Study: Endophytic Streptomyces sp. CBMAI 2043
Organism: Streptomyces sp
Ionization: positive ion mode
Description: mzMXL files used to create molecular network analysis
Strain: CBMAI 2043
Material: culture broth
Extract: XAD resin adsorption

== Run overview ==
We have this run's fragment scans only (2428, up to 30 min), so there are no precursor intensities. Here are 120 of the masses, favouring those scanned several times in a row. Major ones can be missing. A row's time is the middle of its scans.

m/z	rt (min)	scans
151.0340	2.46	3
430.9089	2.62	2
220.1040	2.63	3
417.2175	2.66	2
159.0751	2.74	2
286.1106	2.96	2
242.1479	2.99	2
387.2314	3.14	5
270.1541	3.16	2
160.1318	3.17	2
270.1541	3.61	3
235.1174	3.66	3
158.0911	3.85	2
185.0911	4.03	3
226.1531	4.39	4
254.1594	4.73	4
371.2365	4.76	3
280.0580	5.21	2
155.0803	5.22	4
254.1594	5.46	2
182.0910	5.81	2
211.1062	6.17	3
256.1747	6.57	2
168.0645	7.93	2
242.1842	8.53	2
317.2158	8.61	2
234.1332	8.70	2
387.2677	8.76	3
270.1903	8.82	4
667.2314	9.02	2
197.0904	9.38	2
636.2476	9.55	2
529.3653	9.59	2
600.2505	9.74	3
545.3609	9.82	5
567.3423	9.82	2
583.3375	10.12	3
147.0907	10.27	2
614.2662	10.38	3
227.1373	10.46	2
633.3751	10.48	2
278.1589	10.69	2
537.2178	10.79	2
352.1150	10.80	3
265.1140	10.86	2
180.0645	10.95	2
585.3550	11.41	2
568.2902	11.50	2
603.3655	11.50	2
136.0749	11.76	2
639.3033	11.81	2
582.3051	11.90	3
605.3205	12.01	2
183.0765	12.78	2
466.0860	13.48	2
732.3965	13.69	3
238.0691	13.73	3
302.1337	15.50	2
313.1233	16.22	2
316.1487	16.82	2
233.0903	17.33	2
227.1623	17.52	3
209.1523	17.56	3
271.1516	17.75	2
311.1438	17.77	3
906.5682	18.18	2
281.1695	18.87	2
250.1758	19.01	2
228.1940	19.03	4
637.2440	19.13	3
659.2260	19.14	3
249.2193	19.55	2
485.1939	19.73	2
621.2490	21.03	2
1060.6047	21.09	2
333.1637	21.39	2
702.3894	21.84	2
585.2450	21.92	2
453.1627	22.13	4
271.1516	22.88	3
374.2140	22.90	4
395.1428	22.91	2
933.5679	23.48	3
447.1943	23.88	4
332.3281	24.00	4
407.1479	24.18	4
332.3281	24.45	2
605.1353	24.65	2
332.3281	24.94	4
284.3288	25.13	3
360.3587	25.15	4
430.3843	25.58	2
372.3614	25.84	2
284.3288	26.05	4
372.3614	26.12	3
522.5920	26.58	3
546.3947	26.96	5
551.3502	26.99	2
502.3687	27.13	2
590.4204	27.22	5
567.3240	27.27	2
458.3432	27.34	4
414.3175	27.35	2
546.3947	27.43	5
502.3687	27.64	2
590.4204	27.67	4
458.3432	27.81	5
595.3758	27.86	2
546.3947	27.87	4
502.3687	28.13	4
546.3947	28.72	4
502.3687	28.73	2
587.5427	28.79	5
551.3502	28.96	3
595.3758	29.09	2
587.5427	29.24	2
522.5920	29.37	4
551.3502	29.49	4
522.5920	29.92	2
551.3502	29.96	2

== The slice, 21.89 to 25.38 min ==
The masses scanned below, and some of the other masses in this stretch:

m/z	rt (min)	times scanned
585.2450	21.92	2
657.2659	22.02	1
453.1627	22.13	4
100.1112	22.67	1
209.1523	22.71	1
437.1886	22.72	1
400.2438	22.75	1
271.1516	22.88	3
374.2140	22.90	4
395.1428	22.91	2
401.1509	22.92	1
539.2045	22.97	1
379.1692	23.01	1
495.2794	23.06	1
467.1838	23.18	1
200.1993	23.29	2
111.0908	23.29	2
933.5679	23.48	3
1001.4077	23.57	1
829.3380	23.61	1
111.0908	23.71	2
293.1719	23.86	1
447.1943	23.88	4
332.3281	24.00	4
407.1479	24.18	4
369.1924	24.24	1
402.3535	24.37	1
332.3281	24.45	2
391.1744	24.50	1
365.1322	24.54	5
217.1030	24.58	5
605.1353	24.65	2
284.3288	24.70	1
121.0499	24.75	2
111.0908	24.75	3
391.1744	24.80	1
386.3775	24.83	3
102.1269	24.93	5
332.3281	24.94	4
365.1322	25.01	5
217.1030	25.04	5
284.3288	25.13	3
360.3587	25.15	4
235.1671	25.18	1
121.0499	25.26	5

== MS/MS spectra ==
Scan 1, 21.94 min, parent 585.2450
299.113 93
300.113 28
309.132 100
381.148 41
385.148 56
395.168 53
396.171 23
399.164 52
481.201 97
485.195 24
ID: C26H42NaO13+; most likely C26H42O13 as [M+Na]+. No structure assigned. Estimated probability 0.91. Class: Carboxylic acids and derivatives. This scan alone may not settle the call.
Peak formulas, by exact mass: 299.113 C14H19O7+; 395.168 C18H28NaO8+

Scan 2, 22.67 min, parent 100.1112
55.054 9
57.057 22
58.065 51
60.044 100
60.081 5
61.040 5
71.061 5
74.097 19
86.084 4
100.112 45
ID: C6H14N+; most likely C6H13N as [M+H]+. No structure assigned.

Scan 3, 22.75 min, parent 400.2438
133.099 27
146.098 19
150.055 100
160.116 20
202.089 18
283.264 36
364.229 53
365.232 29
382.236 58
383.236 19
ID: Ion formula probably C24H34NO4+. Estimated probability 0.62.
Peak formulas, by exact mass: 150.055 C8H8NO2+; 364.229 C24H30NO2+; 382.236 C24H32NO3+

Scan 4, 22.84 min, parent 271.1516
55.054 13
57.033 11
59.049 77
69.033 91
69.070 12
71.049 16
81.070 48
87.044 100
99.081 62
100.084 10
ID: Ion formula C14H23O5+; adduct and structure open. Estimated probability 0.99.
Chance of each structure for C14H22O5 [M+H]+: C=C(C)C(=O)OCC(CC)(CO)COC(=O)C(=C)C (0.11); not listed (0.89)
Peak formulas, by exact mass: 55.054 C4H7+; 57.033 C3H5O+; 59.049 C3H7O+; 69.033 C4H5O+; 69.070 C5H9+; 71.049 C4H7O+; 81.070 C6H9+; 87.044 C4H7O2+; 99.081 C6H11O+

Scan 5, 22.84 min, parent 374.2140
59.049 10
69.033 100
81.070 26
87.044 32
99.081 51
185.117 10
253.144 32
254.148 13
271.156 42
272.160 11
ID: Ion formula C18H32NO7+; adduct and structure open. Estimated probability 0.99.
Peak formulas, by exact mass: 59.049 C3H7O+; 69.033 C4H5O+; 81.070 C6H9+; 87.044 C4H7O2+; 99.081 C6H11O+; 185.117 C10H17O3+; 253.144 C14H21O4+; 271.156 C17H21NO2+•

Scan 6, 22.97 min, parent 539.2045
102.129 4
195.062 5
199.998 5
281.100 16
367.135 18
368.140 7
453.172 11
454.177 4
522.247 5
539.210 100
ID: Ion formula probably C24H36NaO12+. Estimated probability 0.58.
Peak formulas, by exact mass: 195.062 C8H12NaO4+; 281.100 C12H18NaO6+; 367.135 C16H24NaO8+; 453.172 C20H30NaO10+; 539.210 C24H36NaO12+ precursor

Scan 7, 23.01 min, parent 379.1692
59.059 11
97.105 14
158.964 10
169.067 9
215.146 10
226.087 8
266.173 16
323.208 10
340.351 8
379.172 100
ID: Ion formula C18H28NaO7+; adduct and structure open. Another ion of the same compound would help confirm this.

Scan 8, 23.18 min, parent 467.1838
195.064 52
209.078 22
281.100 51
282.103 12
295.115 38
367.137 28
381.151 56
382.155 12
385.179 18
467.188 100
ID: No confident formula. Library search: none.

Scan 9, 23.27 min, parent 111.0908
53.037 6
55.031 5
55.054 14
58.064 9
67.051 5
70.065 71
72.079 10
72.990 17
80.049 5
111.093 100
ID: Ion formula C6H11N2+; adduct and structure open. Estimated probability 1.00.
Peak formulas, by exact mass: 55.054 C4H7+; 58.064 C3H8N+; 70.065 C4H8N+; 80.049 C5H6N+; 111.093 C6H11N2+ precursor

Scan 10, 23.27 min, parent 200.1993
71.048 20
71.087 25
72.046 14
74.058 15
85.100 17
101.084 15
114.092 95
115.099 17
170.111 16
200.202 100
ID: C12H26NO+; most likely C12H25NO as [M+H]+. No structure assigned. Estimated probability 0.90.
Chance of each structure for C12H25NO [M+H]+: Dodecanamide, CCCCCCCCCCCC(N)=O (0.24); N,N-Dimethyldecanamide, CCCCCCCCCC(=O)N(C)C (0.05); not listed (0.71)
Peak formulas, by exact mass: 71.048 C4H7O+; 71.087 C5H11+; 114.092 C6H12NO+; 200.202 C12H26NO+ precursor

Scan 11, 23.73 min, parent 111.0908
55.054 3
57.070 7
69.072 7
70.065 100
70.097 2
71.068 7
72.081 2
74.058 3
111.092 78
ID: Ion formula C6H11N2+; adduct and structure open. Estimated probability 1.00.
Peak formulas, by exact mass: 57.070 C4H9+; 70.065 C4H8N+; 111.092 C6H11N2+ precursor

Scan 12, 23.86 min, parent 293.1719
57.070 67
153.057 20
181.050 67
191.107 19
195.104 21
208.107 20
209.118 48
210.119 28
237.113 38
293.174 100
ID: Ion formula C17H25O4+; adduct and structure open. Estimated probability 0.95.
Peak formulas, by exact mass: 57.070 C4H9+; 181.050 C9H9O4+; 191.107 C12H15O2+; 209.118 C12H17O3+; 237.113 C13H17O4+; 293.174 C17H25O4+ precursor

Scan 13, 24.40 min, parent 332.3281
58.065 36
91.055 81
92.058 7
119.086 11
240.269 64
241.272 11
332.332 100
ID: Ion formula C23H42N+; adduct and structure open. Estimated probability 1.00. Class: Benzene and substituted derivatives.
Peak formulas, by exact mass: 58.065 C3H8N+; 91.055 C7H7+; 119.086 C9H11+; 240.269 C16H34N+; 332.332 C23H42N+ precursor

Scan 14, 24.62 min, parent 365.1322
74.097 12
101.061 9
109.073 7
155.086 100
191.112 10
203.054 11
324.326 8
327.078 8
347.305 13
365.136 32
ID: Ion formula probably C20H22NaO5+. Estimated probability 0.71.
Peak formulas, by exact mass: 155.086 C12H11+; 365.136 C20H22NaO5+ precursor

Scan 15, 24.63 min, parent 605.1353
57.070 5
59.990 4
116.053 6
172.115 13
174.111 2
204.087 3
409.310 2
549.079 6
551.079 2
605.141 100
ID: Neutral losses: C4H8 to 549.079. By mass alone: 57.070 C4H9+. No confident formula. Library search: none.

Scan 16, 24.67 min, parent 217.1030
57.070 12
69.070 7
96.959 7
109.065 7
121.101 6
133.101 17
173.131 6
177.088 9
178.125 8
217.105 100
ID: By mass alone: 133.101 C10H13+, 57.070 C4H9+. No confident formula. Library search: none.

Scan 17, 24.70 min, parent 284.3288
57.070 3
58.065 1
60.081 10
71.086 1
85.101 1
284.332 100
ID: C19H42N+; most likely C19H42N as [M]+. No structure assigned. Estimated probability 1.00. Class: Organonitrogen compounds.
Chance of each structure for C19H42N [M]+: cetrimonium, CCCCCCCCCCCCCCCC[N+](C)(C)C (0.18); not listed (0.82)
Peak formulas, by exact mass: 57.070 C4H9+; 58.065 C3H8N+; 60.081 C3H10N+; 71.086 C5H11+; 85.101 C6H13+; 284.332 C19H42N+ precursor

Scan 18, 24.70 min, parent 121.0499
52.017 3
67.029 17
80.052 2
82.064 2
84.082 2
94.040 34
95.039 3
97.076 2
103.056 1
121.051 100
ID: Tentatively Purine, c1ncc2nc[nH]c2n1 (C5H4N4, [M+H]+). This scan alone may not settle the call. Estimated probability 0.52.
Chance of each structure for C5H4N4 [M+H]+: Purine, c1ncc2nc[nH]c2n1 (0.52); 2,4,7,8-tetrazabicyclo[4.2.1]nona-1(8),2,4,6(9)-tetraene, C1=NC=Nc2cc1[nH]n2 (0.10); 2-(1H-azirin-2-yl)-1,3,5-triazine, C1=C(c2ncncn2)N1 (0.03); not listed (0.35)
Peak formulas, by exact mass: 67.029 C3H3N2+; 94.040 C4H4N3+; 121.051 C5H5N4+ precursor

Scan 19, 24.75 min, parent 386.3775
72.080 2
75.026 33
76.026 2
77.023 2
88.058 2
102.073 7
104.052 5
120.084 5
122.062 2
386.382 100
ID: By mass alone: 77.023 C2H5O3+. Candidate ion formulas, none certain: C24H52NS+, score 0.09. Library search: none.

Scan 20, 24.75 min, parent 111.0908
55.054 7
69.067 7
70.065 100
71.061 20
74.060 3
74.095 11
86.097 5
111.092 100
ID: Ion formula C6H11N2+; adduct and structure open. This scan alone may not settle the call. Estimated probability 0.98.
Peak formulas, by exact mass: 55.054 C4H7+; 70.065 C4H8N+; 111.092 C6H11N2+ precursor

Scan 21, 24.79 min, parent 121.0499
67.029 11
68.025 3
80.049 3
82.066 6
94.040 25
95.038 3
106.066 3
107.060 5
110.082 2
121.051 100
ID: Tentatively Purine, c1ncc2nc[nH]c2n1 (C5H4N4, [M+H]+). This scan alone may not settle the call. Estimated probability 0.66.
Chance of each structure for C5H4N4 [M+H]+: Purine, c1ncc2nc[nH]c2n1 (0.66); 2,4,7,8-tetrazabicyclo[4.2.1]nona-1(8),2,4,6(9)-tetraene, C1=NC=Nc2cc1[nH]n2 (0.03); not listed (0.31)
Peak formulas, by exact mass: 67.029 C3H3N2+; 94.040 C4H4N3+; 121.051 C5H5N4+ precursor

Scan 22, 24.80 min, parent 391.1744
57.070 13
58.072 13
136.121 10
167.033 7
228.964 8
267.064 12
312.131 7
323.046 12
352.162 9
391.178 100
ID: By mass alone: 57.070 C4H9+. No confident formula. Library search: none.

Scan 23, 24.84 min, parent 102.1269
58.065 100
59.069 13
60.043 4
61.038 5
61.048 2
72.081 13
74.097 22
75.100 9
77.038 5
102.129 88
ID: Ion formula probably C6H16N+. The call may need more than this one scan. Estimated probability 0.83.
Chance of each structure for C6H15N [M+H]+: Triethylamine, CCN(CC)CC (0.44); not listed (0.56)
Peak formulas, by exact mass: 58.065 C3H8N+; 72.081 C4H10N+; 74.097 C4H12N+; 102.129 C6H16N+ precursor

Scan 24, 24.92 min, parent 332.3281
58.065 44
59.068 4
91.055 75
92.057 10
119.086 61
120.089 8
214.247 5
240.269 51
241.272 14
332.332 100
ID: Ion formula probably C23H42N+. Estimated probability 0.79.
Chance of each structure for C23H42N [M]+: dodecyl-[(4-ethylphenyl)methyl]-dimethylazanium, CCCCCCCCCCCC[N+](C)(C)Cc1ccc(CC)cc1 (0.27); Benzyl-dimethyl-tetradecylammonium, CCCCCCCCCCCCCC[N+](C)(C)Cc1ccccc1 (0.08); dodecyl-dimethyl-(1-phenylpropan-2-yl)azanium, CCCCCCCCCCCC[N+](C)(C)C(C)Cc1ccccc1 (0.06); not listed (0.59)
Peak formulas, by exact mass: 58.065 C3H8N+; 91.055 C7H7+; 119.086 C9H11+; 240.269 C16H34N+; 332.332 C23H42N+ precursor

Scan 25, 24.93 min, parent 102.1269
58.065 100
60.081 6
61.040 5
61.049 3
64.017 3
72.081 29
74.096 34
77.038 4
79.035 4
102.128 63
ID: Tentatively Triethylamine, CCN(CC)CC (C6H15N, [M+H]+). Estimated probability 0.63. Class: Organonitrogen compounds.
Chance of each structure for C6H15N [M+H]+: Triethylamine, CCN(CC)CC (0.63); not listed (0.37)
Peak formulas, by exact mass: 58.065 C3H8N+; 60.081 C3H10N+; 72.081 C4H10N+; 74.096 C4H12N+; 102.128 C6H16N+ precursor

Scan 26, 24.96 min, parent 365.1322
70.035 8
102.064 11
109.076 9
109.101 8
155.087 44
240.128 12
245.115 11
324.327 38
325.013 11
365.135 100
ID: Ion formula probably C20H22NaO5+.

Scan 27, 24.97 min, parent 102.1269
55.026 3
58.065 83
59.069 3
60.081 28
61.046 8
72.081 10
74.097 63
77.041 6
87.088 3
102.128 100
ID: Tentatively Triethylamine, CCN(CC)CC (C6H15N, [M+H]+). Estimated probability 0.63.
Chance of each structure for C6H15N [M+H]+: Triethylamine, CCN(CC)CC (0.63); not listed (0.37)
Peak formulas, by exact mass: 58.065 C3H8N+; 60.081 C3H10N+; 72.081 C4H10N+; 74.097 C4H12N+; 102.128 C6H16N+ precursor

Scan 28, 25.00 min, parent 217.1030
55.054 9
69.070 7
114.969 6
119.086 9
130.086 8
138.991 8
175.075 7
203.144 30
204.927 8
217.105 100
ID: By mass alone: 55.054 C4H7+. No confident formula. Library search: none.

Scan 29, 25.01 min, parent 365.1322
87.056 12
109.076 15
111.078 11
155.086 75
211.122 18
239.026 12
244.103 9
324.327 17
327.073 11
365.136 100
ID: Ion formula probably C20H22NaO5+.

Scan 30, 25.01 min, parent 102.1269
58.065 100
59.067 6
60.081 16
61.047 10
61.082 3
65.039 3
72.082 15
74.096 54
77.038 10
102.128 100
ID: Tentatively Triethylamine, CCN(CC)CC (C6H15N, [M+H]+). Estimated probability 0.63.
Chance of each structure for C6H15N [M+H]+: Triethylamine, CCN(CC)CC (0.63); not listed (0.37)
Peak formulas, by exact mass: 58.065 C3H8N+; 60.081 C3H10N+; 74.096 C4H12N+; 102.128 C6H16N+ precursor

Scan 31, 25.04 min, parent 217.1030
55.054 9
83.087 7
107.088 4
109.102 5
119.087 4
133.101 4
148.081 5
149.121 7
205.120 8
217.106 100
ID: By mass alone: 133.101 C10H13+, 109.102 C8H13+, 55.054 C4H7+. No confident formula. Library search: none.

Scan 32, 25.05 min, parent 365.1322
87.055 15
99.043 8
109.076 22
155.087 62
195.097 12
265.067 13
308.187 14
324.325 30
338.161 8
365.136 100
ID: By mass alone: 109.076 C6H9N2+, 87.055 C3H7N2O+. No confident formula. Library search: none.

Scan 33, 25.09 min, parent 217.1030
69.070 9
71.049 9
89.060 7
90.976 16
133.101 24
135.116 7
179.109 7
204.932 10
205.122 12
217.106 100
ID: By mass alone: 133.101 C10H13+, 89.060 C4H9O2+. Possible markers: 89.060 (polyethylene glycol unit). No confident formula. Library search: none.

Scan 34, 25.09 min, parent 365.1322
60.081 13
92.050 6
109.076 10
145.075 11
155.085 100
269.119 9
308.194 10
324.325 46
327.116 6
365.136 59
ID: By mass alone: 155.085 C12H11+, 145.075 C9H9N2+, 109.076 C6H9N2+, 92.050 C6H6N+, 60.081 C3H10N+. No confident formula. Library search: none.

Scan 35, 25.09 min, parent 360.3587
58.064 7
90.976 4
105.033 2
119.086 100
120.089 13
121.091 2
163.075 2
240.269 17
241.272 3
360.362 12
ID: Tentatively (4-ethylphenyl)methyl-dimethyl-tetradecylazanium, CCCCCCCCCCCCCC[N+](C)(C)Cc1ccc(CC)cc1 or a related isomer (C25H46N, [M]+). Estimated probability 0.60.
Peak formulas, by exact mass: 58.064 C3H8N+; 119.086 C9H11+; 240.269 C16H34N+; 360.362 C25H46N+ precursor

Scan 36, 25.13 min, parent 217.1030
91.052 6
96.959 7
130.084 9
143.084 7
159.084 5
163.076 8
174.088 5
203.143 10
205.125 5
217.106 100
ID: No confident formula. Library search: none.

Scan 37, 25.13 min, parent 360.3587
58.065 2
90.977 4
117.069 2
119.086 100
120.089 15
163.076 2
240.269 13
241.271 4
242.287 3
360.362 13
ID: Tentatively (4-ethylphenyl)methyl-dimethyl-tetradecylazanium, CCCCCCCCCCCCCC[N+](C)(C)Cc1ccc(CC)cc1 or a related isomer (C25H46N, [M]+). Estimated probability 0.60.
Peak formulas, by exact mass: 119.086 C9H11+; 240.269 C16H34N+; 360.362 C25H46N+ precursor

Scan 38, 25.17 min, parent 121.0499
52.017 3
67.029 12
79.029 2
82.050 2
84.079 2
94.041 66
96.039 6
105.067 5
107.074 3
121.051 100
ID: Tentatively Purine, c1ncc2nc[nH]c2n1 (C5H4N4, [M+H]+). This scan alone may not settle the call. Estimated probability 0.66.
Chance of each structure for C5H4N4 [M+H]+: Purine, c1ncc2nc[nH]c2n1 (0.66); 2,4,7,8-tetrazabicyclo[4.2.1]nona-1(8),2,4,6(9)-tetraene, C1=NC=Nc2cc1[nH]n2 (0.03); not listed (0.31)
Peak formulas, by exact mass: 67.029 C3H3N2+; 94.041 C4H4N3+; 121.051 C5H5N4+ precursor

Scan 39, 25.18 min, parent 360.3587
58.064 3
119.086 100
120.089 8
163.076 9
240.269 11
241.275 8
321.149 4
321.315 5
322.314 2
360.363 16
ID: Ion formula C25H46N+; adduct and structure open. This scan alone may not settle the call. Estimated probability 0.97.
Peak formulas, by exact mass: 119.086 C9H11+; 240.269 C16H34N+; 360.363 C25H46N+ precursor

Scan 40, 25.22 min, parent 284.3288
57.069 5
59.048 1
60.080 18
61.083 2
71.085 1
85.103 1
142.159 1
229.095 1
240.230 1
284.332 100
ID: Tentatively cetrimonium, CCCCCCCCCCCCCCCC[N+](C)(C)C or a related isomer (C19H42N, [M]+). Estimated probability 0.69. Class: Organonitrogen compounds. This scan alone may not settle the call.
Peak formulas, by exact mass: 57.069 C4H9+; 60.080 C3H10N+; 142.159 C9H20N+; 284.332 C19H42N+ precursor

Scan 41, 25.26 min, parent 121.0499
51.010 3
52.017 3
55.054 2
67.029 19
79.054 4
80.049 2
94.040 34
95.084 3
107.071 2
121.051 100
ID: Tentatively Purine, c1ncc2nc[nH]c2n1 (C5H4N4, [M+H]+). This scan alone may not settle the call. Estimated probability 0.52.
Chance of each structure for C5H4N4 [M+H]+: Purine, c1ncc2nc[nH]c2n1 (0.52); 2,4,7,8-tetrazabicyclo[4.2.1]nona-1(8),2,4,6(9)-tetraene, C1=NC=Nc2cc1[nH]n2 (0.10); 2-(1H-azirin-2-yl)-1,3,5-triazine, C1=C(c2ncncn2)N1 (0.03); not listed (0.35)
Peak formulas, by exact mass: 51.010 C3HN+•; 67.029 C3H3N2+; 94.040 C4H4N3+; 121.051 C5H5N4+ precursor

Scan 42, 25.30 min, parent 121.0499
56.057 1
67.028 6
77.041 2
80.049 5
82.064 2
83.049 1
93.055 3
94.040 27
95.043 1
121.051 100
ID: Tentatively Purine, c1ncc2nc[nH]c2n1 (C5H4N4, [M+H]+). This scan alone may not settle the call. Estimated probability 0.52.
Chance of each structure for C5H4N4 [M+H]+: Purine, c1ncc2nc[nH]c2n1 (0.52); 2,4,7,8-tetrazabicyclo[4.2.1]nona-1(8),2,4,6(9)-tetraene, C1=NC=Nc2cc1[nH]n2 (0.10); 2-(1H-azirin-2-yl)-1,3,5-triazine, C1=C(c2ncncn2)N1 (0.03); not listed (0.35)
Peak formulas, by exact mass: 67.028 C3H3N2+; 94.040 C4H4N3+; 121.051 C5H5N4+ precursor

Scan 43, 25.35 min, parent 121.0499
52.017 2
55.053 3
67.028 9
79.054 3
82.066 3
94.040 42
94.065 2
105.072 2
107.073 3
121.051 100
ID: Tentatively Purine, c1ncc2nc[nH]c2n1 or a related isomer (C5H4N4, [M+H]+). Estimated probability 0.56.
Chance of each structure for C5H4N4 [M+H]+: Purine, c1ncc2nc[nH]c2n1 (0.32); 2,4,7,8-tetrazabicyclo[4.2.1]nona-1(8),2,4,6(9)-tetraene, C1=NC=Nc2cc1[nH]n2 (0.11); 2-(1H-azirin-2-yl)-1,3,5-triazine, C1=C(c2ncncn2)N1 (0.04); not listed (0.53)
Peak formulas, by exact mass: 67.028 C3H3N2+; 94.040 C4H4N3+; 121.051 C5H5N4+ precursor

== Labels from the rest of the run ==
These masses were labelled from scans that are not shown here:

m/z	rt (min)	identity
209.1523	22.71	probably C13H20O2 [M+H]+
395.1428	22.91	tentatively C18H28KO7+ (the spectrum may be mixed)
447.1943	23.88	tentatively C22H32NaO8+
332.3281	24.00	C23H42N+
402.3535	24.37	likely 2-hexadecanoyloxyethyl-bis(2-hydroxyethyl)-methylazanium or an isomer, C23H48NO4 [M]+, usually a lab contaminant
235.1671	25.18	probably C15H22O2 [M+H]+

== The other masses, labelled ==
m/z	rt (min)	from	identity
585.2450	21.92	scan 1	probably C26H42O13 [M+Na]+
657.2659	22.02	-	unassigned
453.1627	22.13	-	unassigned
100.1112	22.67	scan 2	probably C6H13N [M+H]+
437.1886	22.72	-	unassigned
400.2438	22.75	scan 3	tentatively C24H34NO4+
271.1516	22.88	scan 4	C14H23O5+
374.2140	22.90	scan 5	C18H32NO7+
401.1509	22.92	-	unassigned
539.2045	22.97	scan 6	tentatively C24H36NaO12+
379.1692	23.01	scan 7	probably C18H28NaO7+
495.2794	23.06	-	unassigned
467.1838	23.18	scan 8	unassigned
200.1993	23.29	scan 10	probably C12H25NO [M+H]+
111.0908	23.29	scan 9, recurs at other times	C6H11N2+ (perhaps background, or a peak's tail)
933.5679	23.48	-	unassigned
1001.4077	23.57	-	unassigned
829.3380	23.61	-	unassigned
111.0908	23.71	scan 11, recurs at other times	C6H11N2+ (perhaps background, or a peak's tail)
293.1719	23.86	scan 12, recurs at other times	C17H25O4+ (perhaps background, or a peak's tail)
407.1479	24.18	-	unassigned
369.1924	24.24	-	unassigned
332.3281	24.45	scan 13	C23H42N+
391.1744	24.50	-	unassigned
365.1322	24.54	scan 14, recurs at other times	tentatively C20H22NaO5+ (perhaps background, or a peak's tail)
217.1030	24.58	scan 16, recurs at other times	unassigned (perhaps background, or a peak's tail)
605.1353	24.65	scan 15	unassigned
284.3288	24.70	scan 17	probably C19H42N [M]+
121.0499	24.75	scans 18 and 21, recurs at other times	tentatively Purine, C5H4N4 [M+H]+ (perhaps background, or a peak's tail)
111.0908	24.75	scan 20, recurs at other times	probably C6H11N2+ (perhaps background, or a peak's tail)
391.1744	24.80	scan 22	unassigned
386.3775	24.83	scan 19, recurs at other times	unassigned (perhaps background, or a peak's tail)
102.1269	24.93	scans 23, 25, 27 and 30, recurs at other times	tentatively Triethylamine, C6H15N [M+H]+, usually a lab contaminant (perhaps background, or a peak's tail)
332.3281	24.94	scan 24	tentatively C23H42N+
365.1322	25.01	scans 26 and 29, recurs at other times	tentatively C20H22NaO5+ (perhaps background, or a peak's tail)
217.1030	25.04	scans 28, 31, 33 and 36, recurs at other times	unassigned (perhaps background, or a peak's tail)
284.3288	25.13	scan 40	tentatively cetrimonium or an isomer, C19H42N [M]+, usually a lab contaminant
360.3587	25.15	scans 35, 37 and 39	tentatively (4-ethylphenyl)methyl-dimethyl-tetradecylazanium or an isomer, C25H46N [M]+, usually a lab contaminant
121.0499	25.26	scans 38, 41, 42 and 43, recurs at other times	tentatively Purine, C5H4N4 [M+H]+ (perhaps background, or a peak's tail)